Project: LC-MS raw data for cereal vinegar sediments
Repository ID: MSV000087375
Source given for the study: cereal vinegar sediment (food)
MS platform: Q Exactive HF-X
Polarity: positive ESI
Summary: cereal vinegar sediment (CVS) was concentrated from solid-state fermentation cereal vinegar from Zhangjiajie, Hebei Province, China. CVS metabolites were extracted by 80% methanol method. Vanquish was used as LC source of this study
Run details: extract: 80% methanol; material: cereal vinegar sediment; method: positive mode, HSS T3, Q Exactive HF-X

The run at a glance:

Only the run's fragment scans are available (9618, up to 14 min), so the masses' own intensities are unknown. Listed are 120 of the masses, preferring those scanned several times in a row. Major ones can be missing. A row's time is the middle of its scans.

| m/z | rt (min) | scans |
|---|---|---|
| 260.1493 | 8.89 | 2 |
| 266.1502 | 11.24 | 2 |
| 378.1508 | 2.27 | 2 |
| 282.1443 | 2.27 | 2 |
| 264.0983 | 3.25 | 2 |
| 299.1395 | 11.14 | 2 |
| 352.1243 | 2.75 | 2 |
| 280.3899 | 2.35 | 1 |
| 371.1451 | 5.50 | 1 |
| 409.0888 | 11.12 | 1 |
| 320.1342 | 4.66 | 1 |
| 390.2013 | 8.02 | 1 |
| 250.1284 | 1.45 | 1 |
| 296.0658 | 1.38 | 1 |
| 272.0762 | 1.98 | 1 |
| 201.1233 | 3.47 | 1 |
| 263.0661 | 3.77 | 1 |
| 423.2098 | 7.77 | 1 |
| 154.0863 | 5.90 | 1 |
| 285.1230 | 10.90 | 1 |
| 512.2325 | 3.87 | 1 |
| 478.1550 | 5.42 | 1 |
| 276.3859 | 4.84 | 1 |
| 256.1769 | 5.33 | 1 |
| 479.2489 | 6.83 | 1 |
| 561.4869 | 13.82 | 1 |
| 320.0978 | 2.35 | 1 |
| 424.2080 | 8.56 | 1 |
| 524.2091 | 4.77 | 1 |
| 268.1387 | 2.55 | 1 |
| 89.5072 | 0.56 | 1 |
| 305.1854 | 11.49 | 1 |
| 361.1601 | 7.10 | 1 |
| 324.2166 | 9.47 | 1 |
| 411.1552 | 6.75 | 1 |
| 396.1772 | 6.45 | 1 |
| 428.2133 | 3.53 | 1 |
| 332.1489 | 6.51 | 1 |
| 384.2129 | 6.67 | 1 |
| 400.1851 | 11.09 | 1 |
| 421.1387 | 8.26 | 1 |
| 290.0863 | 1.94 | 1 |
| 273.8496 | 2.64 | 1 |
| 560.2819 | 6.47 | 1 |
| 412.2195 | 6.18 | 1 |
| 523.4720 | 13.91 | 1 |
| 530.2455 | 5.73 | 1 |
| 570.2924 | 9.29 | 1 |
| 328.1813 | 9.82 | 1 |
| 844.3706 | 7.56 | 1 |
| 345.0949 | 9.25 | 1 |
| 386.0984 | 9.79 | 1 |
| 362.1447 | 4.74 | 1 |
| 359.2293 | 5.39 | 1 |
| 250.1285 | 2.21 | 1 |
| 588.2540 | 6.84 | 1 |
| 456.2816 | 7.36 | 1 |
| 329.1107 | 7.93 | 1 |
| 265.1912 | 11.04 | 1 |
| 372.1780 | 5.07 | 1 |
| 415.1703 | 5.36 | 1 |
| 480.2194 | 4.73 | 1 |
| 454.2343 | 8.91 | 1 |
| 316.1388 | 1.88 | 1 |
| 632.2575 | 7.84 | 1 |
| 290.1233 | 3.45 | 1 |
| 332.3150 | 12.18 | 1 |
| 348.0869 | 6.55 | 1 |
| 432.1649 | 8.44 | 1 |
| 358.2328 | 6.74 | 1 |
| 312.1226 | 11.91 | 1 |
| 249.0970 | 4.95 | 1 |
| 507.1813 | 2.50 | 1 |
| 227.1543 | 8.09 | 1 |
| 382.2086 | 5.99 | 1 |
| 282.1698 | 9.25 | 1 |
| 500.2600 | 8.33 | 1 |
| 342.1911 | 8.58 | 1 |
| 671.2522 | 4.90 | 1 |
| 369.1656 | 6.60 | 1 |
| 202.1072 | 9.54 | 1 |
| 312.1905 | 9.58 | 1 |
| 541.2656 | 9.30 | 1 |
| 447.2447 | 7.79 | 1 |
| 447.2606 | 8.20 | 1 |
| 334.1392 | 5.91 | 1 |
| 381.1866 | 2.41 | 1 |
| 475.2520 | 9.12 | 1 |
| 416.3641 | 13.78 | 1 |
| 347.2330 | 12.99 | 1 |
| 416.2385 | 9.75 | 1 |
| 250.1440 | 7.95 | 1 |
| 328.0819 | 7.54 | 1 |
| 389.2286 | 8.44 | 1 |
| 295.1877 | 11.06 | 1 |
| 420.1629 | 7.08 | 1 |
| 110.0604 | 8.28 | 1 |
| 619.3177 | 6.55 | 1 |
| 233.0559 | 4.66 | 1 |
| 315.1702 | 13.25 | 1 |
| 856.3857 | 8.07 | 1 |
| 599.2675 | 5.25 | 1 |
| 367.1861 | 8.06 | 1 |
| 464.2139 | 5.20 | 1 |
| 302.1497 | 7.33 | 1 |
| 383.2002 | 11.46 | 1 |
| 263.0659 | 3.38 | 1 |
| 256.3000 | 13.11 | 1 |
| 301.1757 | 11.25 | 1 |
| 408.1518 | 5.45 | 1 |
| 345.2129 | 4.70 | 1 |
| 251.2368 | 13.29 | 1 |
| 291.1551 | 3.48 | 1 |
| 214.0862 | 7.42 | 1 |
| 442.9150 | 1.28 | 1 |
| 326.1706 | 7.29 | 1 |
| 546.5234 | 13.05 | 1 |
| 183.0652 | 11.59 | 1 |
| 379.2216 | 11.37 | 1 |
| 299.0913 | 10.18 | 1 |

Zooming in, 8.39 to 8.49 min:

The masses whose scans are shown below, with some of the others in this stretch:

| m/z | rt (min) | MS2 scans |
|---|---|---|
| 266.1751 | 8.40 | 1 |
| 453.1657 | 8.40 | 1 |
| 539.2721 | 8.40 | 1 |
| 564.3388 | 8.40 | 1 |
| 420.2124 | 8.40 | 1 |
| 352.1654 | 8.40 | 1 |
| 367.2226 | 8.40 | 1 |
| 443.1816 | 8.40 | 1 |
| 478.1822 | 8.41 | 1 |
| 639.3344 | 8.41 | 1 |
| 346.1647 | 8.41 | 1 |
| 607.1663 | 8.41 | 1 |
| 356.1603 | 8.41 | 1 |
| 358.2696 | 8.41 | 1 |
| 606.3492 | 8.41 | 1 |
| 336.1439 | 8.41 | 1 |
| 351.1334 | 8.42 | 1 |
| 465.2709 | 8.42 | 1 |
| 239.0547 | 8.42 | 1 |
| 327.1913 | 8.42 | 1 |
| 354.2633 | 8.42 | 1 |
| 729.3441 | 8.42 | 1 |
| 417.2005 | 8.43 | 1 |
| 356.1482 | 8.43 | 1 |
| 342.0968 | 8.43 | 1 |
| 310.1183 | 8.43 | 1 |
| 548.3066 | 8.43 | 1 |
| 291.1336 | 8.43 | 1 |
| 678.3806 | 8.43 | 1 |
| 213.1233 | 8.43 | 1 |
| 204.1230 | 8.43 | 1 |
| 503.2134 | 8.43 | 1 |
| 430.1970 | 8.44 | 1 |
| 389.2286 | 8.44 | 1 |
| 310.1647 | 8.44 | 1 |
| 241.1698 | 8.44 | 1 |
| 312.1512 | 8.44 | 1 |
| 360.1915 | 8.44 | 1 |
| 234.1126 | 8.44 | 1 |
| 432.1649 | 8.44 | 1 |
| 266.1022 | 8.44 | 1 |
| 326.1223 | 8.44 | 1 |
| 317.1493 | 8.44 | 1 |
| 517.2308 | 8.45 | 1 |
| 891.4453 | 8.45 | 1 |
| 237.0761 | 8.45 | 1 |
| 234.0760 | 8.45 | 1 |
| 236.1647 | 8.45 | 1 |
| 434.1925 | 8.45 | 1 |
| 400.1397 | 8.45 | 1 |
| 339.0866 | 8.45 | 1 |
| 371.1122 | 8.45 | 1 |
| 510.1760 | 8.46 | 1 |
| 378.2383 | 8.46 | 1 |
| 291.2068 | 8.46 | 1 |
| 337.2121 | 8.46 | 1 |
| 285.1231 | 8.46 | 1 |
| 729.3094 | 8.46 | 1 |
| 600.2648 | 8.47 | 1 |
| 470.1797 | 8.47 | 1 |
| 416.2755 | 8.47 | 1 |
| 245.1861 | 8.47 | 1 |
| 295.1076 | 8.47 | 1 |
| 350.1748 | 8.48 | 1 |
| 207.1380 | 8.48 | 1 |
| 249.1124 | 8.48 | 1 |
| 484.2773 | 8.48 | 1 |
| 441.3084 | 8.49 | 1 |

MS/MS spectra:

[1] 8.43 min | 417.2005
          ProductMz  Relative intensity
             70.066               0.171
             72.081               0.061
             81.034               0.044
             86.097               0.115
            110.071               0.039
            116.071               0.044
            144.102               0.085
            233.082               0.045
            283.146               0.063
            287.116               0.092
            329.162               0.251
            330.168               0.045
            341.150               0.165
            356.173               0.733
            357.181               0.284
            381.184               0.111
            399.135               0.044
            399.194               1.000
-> Neutral losses: C2H4O2 to 357.181. Small ions: 86.097 C5H12N+, 72.081 C4H10N+, 70.066 C4H8N+. Commonly read as 70.066 (proline immonium), though other structures fit.

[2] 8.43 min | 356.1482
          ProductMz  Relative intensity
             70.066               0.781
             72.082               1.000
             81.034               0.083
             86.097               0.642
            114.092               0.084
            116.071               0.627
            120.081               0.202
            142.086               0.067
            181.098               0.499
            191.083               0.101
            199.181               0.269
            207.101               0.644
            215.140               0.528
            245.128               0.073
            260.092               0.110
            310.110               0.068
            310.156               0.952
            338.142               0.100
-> Small ions: 120.081 C8H10N+, 116.071 C5H10NO2+, 114.092 C6H12NO+, 86.097 C5H12N+, 81.034 C5H5O+, 72.082 C4H10N+, 70.066 C4H8N+. Commonly read as 120.081 (phenylalanine immonium), 86.097 (leucine or isoleucine immonium), 70.066 (proline immonium), though other structures fit.

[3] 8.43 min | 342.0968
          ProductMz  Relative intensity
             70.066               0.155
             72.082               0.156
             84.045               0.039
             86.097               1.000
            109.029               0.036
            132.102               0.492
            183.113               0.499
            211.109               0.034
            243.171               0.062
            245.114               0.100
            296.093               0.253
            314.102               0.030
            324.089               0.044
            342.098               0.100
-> Neutral losses: CH2O2 to 296.093. Small ions: 132.102 C6H14NO2+, 86.097 C5H12N+, 72.082 C4H10N+, 70.066 C4H8N+. Commonly read as 86.097 (leucine or isoleucine immonium), 70.066 (proline immonium), though other structures fit. Formula candidates: C10H20N3O8S+ 0.11.

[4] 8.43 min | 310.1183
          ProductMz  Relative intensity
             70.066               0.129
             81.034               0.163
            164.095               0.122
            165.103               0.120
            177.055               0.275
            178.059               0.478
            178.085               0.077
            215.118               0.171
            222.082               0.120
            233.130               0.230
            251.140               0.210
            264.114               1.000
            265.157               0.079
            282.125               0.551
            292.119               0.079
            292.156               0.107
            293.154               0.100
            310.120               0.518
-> Likely calcium adduct ion: CaC11H23N2O4Na+. (p = 0.54)

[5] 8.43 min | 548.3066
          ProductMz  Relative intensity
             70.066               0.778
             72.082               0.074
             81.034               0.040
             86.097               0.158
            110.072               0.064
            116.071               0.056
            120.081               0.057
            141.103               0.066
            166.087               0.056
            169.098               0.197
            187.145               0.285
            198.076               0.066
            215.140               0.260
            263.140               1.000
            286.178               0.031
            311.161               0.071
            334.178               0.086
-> Likely formula C27H41N5O7 ([M+H]+, ion C27H42N5O7+). (p = 0.98).
Peak formulas, by exact mass:
  70.066: C4H8N+
  72.082: C4H10N+
  86.097: C5H12N+
  110.072: C5H8N3+
  116.071: C5H10NO2+
  120.081: C8H10N+
  141.103: C7H13N2O+
  166.087: C9H12NO2+
  169.098: C8H13N2O2+
  187.145: C9H19N2O2+
  198.076: C9H12NO4+
  215.140: C10H19N2O3+
  263.140: C14H19N2O3+
  334.178: C17H24N3O4+
Candidates for C27H41N5O7 [M+H]+, with the chance of each:
  CCC(C)C(NC(=O)C(N)C(C)O)C(=O)NC(C)C(=O)N1CCCC1C(=O)NC(Cc1ccccc1)C(=O)O (in silico) 0.05
  CC(C)CC(NC(=O)C(N)C(C)O)C(=O)NC(C)C(=O)N1CCCC1C(=O)NC(Cc1ccccc1)C(=O)O (in silico) 0.05
  other 0.90

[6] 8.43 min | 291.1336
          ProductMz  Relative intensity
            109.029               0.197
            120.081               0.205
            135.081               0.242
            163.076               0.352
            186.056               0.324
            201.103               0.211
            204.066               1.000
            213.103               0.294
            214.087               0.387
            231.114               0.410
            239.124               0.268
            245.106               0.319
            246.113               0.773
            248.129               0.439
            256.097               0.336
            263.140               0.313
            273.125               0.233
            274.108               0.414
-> Composition C15H19N2O4+; not identified further. (p = 1.00).
Peak formulas, by exact mass:
  109.029: C6H5O2+
  120.081: C8H10N+
  135.081: C9H11O+
  163.076: C10H11O2+
  186.056: C11H8NO2+
  201.103: C12H13N2O+ (C3H6O3 lost)
  204.066: C11H10NO3+ (C4H9NO lost)
  213.103: C13H13N2O+ (C2H6O3 lost)
  214.087: C13H12NO2+ (C2H7NO2 lost)
  231.114: C13H15N2O2+ (C2H4O2 lost)
  245.106: C14H15NO3+•
  246.113: C14H16NO3+ (CH3NO lost)
  248.129: C14H18NO3+ (HNCO lost)
  263.140: C14H19N2O3+ (CO lost)
  273.125: C15H17N2O3+ (H2O lost)
  274.108: C15H16NO4+ (NH3 lost)

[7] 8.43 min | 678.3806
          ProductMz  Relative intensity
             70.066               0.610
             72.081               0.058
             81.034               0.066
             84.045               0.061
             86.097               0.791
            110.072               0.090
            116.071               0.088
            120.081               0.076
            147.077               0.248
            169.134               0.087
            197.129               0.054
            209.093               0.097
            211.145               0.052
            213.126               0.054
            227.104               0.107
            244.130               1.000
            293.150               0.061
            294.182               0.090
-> Small ions: 147.077 C5H11N2O3+, 120.081 C8H10N+, 116.071 C5H10NO2+, 110.072 C5H8N3+, 86.097 C5H12N+, 84.045 C4H6NO+, 81.034 C5H5O+, 72.081 C4H10N+, 70.066 C4H8N+. Commonly read as 86.097 (leucine or isoleucine immonium), 70.066 (proline immonium), though other structures fit.

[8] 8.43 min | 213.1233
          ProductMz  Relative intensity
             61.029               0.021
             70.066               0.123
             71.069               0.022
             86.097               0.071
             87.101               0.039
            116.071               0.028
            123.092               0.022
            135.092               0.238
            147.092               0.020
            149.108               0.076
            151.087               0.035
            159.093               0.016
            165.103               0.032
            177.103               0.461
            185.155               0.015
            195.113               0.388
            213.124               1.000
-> Composition C10H17N2O3+; not identified further. (p = 1.00).
Peak formulas, by exact mass:
  61.029: C2H5O2+
  70.066: C4H8N+
  86.097: C5H12N+
  116.071: C5H10NO2+ (C5H7NO lost)
  123.092: C7H11N2+ (C3H6O3 lost)
  135.092: C8H11N2+ (C2H6O3 lost)
  147.092: C9H11N2+
  149.108: C9H13N2+ (CH2O2 + H2O lost)
  151.087: C8H11N2O+ (C2H6O2 lost)
  165.103: C9H13N2O+ (CH4O2 lost)
  177.103: C10H13N2O+ (2 H2O lost)
  195.113: C10H15N2O2+ (H2O lost)
  213.124: C10H17N2O3+ (precursor)

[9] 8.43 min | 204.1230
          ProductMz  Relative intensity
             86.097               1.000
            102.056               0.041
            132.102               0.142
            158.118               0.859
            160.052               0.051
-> Composition C9H18NO4+; not identified further. (p = 1.00).
Peak formulas, by exact mass:
  86.097: C5H12N+
  102.056: C4H8NO2+
  132.102: C6H14NO2+ (C3H4O2 lost)
  158.118: C8H16NO2+ (CH2O2 lost)

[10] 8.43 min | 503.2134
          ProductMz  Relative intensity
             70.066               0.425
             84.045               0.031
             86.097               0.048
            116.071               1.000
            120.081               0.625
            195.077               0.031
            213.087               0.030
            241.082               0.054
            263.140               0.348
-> Composition C24H31N4O8+; not identified further. (p = 0.99). Class: Polypeptides.
Peak formulas, by exact mass:
  70.066: C4H8N+
  86.097: C5H12N+
  116.071: C5H10NO2+
  120.081: C8H10N+
  263.140: C14H19N2O3+

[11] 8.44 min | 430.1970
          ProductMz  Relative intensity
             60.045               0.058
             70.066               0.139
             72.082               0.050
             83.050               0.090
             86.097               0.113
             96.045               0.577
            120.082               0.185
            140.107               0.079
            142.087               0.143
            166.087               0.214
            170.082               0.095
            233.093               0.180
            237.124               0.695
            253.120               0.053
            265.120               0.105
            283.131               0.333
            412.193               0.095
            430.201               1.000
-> Ion formula probably C22H28N3O6+. (p = 0.51).
Peak formulas, by exact mass:
  60.045: C2H6NO+
  70.066: C4H8N+
  72.082: C4H10N+
  83.050: C5H7O+
  86.097: C5H12N+
  96.045: C5H6NO+
  120.082: C8H10N+
  140.107: C8H14NO+
  142.087: C7H12NO2+
  166.087: C9H12NO2+
  170.082: C8H12NO3+
  233.093: C12H13N2O3+
  237.124: C12H17N2O3+
  253.120: C12H17N2O4+
  265.120: C13H17N2O4+
  283.131: C13H19N2O5+
  430.201: C22H28N3O6+ (precursor)

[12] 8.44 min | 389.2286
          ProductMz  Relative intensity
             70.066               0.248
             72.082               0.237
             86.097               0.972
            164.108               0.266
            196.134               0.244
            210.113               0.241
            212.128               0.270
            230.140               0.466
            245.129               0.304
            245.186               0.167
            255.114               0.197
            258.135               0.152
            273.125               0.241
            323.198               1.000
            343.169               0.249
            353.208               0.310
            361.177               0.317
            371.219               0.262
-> Ion formula probably C18H33N2O7+. (p = 0.72).
Peak formulas, by exact mass:
  70.066: C4H8N+
  72.082: C4H10N+
  86.097: C5H12N+
  164.108: C10H14NO+
  196.134: C11H18NO2+
  210.113: C11H16NO3+
  212.128: C11H18NO3+
  230.140: C11H20NO4+
  245.186: C12H25N2O3+
  258.135: C12H20NO5+
  273.125: C15H17N2O3+
  323.198: C17H27N2O4+
  353.208: C18H29N2O5+ (2 H2O lost)
  371.219: C18H31N2O6+ (H2O lost)

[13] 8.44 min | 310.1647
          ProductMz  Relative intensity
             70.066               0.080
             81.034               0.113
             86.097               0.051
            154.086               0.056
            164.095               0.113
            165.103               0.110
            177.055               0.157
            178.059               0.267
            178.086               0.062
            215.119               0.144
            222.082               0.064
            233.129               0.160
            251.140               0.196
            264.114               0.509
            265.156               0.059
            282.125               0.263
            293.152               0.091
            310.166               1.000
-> Ion formula probably C16H24NO5+. This ion alone may not settle the call. Much of the strong signal is not assigned to this ion.

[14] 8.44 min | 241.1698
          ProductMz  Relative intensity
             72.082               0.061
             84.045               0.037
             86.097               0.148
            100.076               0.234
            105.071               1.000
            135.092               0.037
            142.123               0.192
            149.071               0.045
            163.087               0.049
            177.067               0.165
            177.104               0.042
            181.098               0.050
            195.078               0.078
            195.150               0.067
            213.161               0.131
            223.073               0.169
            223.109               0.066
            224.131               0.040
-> Small ions: 105.071 C8H9+, 86.097 C5H12N+, 72.082 C4H10N+. Formula candidates: C16H21N2+ 0.28.

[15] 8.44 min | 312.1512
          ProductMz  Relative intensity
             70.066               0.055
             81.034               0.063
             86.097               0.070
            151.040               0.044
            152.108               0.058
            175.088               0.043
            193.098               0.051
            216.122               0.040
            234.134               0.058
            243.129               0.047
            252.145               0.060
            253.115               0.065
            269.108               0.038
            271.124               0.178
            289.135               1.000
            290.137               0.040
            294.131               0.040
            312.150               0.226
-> Small ions: 86.097 C5H12N+, 81.034 C5H5O+, 70.066 C4H8N+.

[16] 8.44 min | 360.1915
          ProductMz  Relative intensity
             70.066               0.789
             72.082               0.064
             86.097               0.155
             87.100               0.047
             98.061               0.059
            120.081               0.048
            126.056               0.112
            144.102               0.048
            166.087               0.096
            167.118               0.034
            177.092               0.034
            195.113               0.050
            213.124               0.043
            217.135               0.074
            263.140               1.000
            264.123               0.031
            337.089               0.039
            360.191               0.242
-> [M+H]+ of C19H25N3O4; a weak lead is Pro-Pro-Phe, O=C(O)C(Cc1ccccc1)NC(=O)C1CCCN1C(=O)C1CCCN1 or something close to it. (p = 0.58).
Peak formulas, by exact mass:
  70.066: C4H8N+
  72.082: C4H10N+
  86.097: C5H12N+
  98.061: C5H8NO+
  120.081: C8H10N+
  126.056: C6H8NO2+
  144.102: C7H14NO2+
  166.087: C9H12NO2+
  195.113: C10H15N2O2+
  213.124: C10H17N2O3+
  217.135: C13H17N2O+
  263.140: C14H19N2O3+ (C5H7NO lost)
  360.191: C19H26N3O4+ (precursor)

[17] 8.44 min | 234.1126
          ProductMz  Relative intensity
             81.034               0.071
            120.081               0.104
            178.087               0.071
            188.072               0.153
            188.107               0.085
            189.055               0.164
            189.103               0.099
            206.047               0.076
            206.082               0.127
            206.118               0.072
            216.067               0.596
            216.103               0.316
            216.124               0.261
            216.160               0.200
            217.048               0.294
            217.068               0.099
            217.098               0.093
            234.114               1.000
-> Ion formula probably C13H16NO3+.

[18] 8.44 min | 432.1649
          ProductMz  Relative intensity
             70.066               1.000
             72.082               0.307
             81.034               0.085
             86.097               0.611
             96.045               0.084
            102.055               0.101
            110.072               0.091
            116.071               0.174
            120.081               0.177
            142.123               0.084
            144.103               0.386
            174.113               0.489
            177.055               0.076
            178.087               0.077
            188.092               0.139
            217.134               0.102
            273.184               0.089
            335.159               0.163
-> Small ions: 174.113 C8H16NO3+, 144.103 C7H14NO2+, 120.081 C8H10N+, 116.071 C5H10NO2+, 110.072 C5H8N3+, 102.055 C4H8NO2+, 96.045 C5H6NO+, 86.097 C5H12N+, 81.034 C5H5O+, 72.082 C4H10N+, 70.066 C4H8N+. Commonly read as 120.081 (phenylalanine immonium), 86.097 (leucine or isoleucine immonium), 70.066 (proline immonium), though other structures fit.

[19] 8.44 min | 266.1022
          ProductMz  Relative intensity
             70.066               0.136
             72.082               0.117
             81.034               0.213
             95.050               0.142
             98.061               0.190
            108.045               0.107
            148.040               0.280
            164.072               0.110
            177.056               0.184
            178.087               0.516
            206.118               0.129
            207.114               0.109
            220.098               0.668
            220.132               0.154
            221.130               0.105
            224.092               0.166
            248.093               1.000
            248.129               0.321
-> Likely formula C13H15NO5 ([M+H]+, ion C13H16NO5+). (p = 0.86).
Peak formulas, by exact mass:
  70.066: C4H8N+
  72.082: C4H10N+
  81.034: C5H5O+
  95.050: C6H7O+
  98.061: C5H8NO+
  108.045: C6H6NO+
  148.040: C8H6NO2+
  164.072: C9H10NO2+
  177.056: C10H9O3+ (C3H7NO2 lost)
  178.087: C10H12NO2+ (C3H4O3 lost)
  220.098: C12H14NO3+ (CH2O2 lost)
  248.093: C13H14NO4+ (H2O lost)

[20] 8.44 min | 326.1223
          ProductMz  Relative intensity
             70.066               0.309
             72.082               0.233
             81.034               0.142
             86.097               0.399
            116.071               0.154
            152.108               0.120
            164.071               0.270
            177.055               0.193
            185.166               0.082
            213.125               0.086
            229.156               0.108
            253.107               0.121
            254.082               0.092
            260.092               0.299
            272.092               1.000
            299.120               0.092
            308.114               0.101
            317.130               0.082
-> Ion formula probably C15H20NO7+. (p = 0.72).
Peak formulas, by exact mass:
  70.066: C4H8N+
  72.082: C4H10N+
  81.034: C5H5O+
  86.097: C5H12N+
  116.071: C5H10NO2+
  152.108: C9H14NO+
  164.071: C9H10NO2+
  177.055: C10H9O3+
  254.082: C15H12NO3+
  260.092: C14H14NO4+
  272.092: C15H14NO4+ (3 H2O lost)
  308.114: C15H18NO6+ (H2O lost)

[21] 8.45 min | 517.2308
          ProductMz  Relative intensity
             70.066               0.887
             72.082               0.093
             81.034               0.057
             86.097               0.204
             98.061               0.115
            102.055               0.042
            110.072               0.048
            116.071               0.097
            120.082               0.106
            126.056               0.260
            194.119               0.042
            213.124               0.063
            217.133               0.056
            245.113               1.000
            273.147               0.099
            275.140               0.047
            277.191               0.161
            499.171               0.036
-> Small ions: 126.056 C6H8NO2+, 120.082 C8H10N+, 116.071 C5H10NO2+, 98.061 C5H8NO+, 86.097 C5H12N+, 81.034 C5H5O+, 72.082 C4H10N+, 70.066 C4H8N+. Commonly read as 86.097 (leucine or isoleucine immonium), 70.066 (proline immonium), though other structures fit.

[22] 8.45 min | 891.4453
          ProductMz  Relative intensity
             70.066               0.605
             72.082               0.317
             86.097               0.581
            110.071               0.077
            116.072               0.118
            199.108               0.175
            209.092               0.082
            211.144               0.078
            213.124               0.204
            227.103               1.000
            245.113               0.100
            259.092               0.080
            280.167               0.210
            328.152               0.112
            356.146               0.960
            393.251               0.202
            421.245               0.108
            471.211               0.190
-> Small ions: 116.072 C5H10NO2+, 110.071 C5H8N3+, 86.097 C5H12N+, 72.082 C4H10N+, 70.066 C4H8N+. Commonly read as 86.097 (leucine or isoleucine immonium), 70.066 (proline immonium), though other structures fit.

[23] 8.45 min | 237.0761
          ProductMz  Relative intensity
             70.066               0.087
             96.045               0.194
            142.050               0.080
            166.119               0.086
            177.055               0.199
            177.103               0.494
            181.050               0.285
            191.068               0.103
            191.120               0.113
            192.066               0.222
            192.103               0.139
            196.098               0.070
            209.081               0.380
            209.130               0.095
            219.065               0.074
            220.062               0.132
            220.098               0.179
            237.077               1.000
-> Neutral losses: CO to 209.081, C2H4O2 to 177.055. Small ions: 142.050 C6H8NO3+, 96.045 C5H6NO+, 70.066 C4H8N+. Commonly read as 70.066 (proline immonium), though other structures fit.

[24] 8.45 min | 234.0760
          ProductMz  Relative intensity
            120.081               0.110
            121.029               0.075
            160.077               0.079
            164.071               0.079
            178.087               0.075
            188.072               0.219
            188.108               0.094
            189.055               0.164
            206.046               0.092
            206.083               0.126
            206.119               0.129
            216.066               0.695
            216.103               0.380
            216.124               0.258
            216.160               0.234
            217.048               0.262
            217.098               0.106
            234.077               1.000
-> Composition C12H12NO4+; not identified further. (p = 0.97).
Peak formulas, by exact mass:
  120.081: C8H10N+
  121.029: C7H5O2+
  160.077: C10H10NO+ (C2H2O3 lost)
  164.071: C9H10NO2+ (C3H2O2 lost)
  178.087: C10H12NO2+ (C2O2 lost)
  188.072: C11H10NO2+ (CH2O2 lost)
  189.055: C11H9O3+ (CH3NO lost)
  206.046: C10H8NO4+ (C2H4 lost)
  206.083: C11H12NO3+ (CO lost)
  216.066: C12H10NO3+ (H2O lost)
  234.077: C12H12NO4+ (precursor)

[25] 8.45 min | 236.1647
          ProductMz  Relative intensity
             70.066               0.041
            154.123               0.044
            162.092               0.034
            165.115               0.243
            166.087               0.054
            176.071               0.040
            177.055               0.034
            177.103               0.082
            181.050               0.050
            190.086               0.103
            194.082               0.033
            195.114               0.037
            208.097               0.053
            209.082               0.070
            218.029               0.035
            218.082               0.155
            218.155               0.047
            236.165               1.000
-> Likely formula C14H21NO2 ([M+H]+, ion C14H22NO2+).

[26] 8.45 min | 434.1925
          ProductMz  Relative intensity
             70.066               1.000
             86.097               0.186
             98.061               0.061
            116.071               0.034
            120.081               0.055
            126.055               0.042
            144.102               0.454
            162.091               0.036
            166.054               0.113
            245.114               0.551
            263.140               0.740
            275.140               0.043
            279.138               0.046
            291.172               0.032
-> Ion formula probably C21H28N3O7+. This ion alone may not settle the call. (p = 0.64).
Peak formulas, by exact mass:
  70.066: C4H8N+
  86.097: C5H12N+
  98.061: C5H8NO+
  120.081: C8H10N+
  126.055: C6H8NO2+
  144.102: C7H14NO2+
  166.054: C11H6N2+•
  245.114: C10H17N2O5+
  263.140: C14H19N2O3+
  275.140: C15H19N2O3+
  279.138: C19H19O2+

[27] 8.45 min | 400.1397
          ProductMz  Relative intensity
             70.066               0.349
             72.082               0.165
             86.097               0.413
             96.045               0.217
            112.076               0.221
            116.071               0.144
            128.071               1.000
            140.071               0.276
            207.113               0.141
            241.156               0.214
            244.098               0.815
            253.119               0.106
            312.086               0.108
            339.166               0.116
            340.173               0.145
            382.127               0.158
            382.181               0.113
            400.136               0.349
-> Small ions: 128.071 C6H10NO2+, 116.071 C5H10NO2+, 112.076 C6H10NO+, 96.045 C5H6NO+, 86.097 C5H12N+, 72.082 C4H10N+, 70.066 C4H8N+. Commonly read as 86.097 (leucine or isoleucine immonium), 70.066 (proline immonium), though other structures fit.

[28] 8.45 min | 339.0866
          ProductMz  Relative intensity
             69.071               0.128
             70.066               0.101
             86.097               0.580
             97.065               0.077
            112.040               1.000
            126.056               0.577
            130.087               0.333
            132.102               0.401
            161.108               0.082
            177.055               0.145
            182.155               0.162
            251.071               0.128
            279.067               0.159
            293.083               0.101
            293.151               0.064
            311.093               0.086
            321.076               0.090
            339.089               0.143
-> Neutral losses: CH2O2 to 293.083, C2H4O2 to 279.067. Small ions: 161.108 C10H13N2+, 132.102 C6H14NO2+, 130.087 C6H12NO2+, 126.056 C6H8NO2+, 112.040 C5H6NO2+, 97.065 C6H9O+, 86.097 C5H12N+, 70.066 C4H8N+, 69.071 C5H9+. Commonly read as 86.097 (leucine or isoleucine immonium), though other structures fit. Formula candidates: C11H19N2O8S+ 0.24; C12H15N6O4S+ 0.08.

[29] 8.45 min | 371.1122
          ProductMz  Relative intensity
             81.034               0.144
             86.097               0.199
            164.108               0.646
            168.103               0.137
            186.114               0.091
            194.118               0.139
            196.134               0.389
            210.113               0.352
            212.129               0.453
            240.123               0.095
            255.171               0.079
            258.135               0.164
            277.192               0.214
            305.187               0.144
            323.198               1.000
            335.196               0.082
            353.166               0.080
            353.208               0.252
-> Small ions: 164.108 C10H14NO+, 86.097 C5H12N+, 81.034 C5H5O+. Commonly read as 86.097 (leucine or isoleucine immonium), though other structures fit.

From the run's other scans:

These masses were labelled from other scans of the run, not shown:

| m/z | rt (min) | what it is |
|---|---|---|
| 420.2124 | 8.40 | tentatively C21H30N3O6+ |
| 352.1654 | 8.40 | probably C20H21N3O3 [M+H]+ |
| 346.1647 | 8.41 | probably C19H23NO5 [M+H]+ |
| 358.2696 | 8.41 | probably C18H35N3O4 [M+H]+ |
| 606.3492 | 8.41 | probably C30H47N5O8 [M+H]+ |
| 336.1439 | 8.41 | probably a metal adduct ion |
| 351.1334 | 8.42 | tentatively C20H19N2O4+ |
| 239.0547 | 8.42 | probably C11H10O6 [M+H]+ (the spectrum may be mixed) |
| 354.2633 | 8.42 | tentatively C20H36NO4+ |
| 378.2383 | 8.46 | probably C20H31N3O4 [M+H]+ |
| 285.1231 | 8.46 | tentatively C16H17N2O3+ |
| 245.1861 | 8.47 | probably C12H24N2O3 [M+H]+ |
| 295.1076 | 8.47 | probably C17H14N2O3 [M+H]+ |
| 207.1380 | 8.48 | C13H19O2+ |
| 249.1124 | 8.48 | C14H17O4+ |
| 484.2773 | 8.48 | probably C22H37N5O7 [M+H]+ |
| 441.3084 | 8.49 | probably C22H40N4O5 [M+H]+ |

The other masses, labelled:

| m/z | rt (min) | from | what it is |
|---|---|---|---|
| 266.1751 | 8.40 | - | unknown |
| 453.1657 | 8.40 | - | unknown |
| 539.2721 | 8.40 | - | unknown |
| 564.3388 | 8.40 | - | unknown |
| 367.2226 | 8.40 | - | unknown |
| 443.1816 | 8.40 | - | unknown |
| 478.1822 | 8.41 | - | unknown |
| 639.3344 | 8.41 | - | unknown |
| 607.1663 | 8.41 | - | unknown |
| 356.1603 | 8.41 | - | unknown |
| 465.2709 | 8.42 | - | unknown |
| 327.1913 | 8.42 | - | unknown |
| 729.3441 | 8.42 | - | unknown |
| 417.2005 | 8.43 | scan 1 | unknown |
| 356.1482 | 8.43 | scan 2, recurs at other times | unknown (perhaps background, or a peak's tail) |
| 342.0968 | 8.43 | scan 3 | unknown |
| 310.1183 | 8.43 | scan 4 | probably a calcium adduct ion |
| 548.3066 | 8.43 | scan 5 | probably C27H41N5O7 [M+H]+ |
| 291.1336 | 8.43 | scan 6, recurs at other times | C15H19N2O4+ (perhaps background, or a peak's tail) |
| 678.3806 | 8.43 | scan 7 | unknown |
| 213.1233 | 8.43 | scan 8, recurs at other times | C10H17N2O3+ (perhaps background, or a peak's tail) |
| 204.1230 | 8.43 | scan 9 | C9H18NO4+ |
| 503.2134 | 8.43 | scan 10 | C24H31N4O8+ |
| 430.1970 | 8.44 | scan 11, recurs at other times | tentatively C22H28N3O6+ (perhaps background, or a peak's tail) |
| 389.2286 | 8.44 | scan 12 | tentatively C18H33N2O7+ |
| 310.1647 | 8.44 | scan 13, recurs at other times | tentatively C16H24NO5+ (the spectrum may be mixed) (perhaps background, or a peak's tail) |
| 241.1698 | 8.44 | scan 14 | unknown |
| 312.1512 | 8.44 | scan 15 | unknown |
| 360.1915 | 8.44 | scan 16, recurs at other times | tentatively Pro-Pro-Phe or an isomer, C19H25N3O4 [M+H]+ (perhaps background, or a peak's tail) |
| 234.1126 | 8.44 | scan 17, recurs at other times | tentatively C13H16NO3+ (perhaps background, or a peak's tail) |
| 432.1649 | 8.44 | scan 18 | unknown |
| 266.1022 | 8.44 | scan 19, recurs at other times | probably C13H15NO5 [M+H]+ (perhaps background, or a peak's tail) |
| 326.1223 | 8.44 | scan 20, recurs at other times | tentatively C15H20NO7+ (perhaps background, or a peak's tail) |
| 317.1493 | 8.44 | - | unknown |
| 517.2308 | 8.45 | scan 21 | unknown |
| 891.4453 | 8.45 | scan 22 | unknown |
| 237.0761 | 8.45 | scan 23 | unknown |
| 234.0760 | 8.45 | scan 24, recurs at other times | C12H12NO4+ (perhaps background, or a peak's tail) |
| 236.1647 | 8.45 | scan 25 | probably C14H21NO2 [M+H]+ |
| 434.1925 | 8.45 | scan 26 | tentatively C21H28N3O7+ |
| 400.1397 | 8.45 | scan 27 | unknown |
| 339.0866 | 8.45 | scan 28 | unknown |
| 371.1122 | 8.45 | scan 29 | unknown |
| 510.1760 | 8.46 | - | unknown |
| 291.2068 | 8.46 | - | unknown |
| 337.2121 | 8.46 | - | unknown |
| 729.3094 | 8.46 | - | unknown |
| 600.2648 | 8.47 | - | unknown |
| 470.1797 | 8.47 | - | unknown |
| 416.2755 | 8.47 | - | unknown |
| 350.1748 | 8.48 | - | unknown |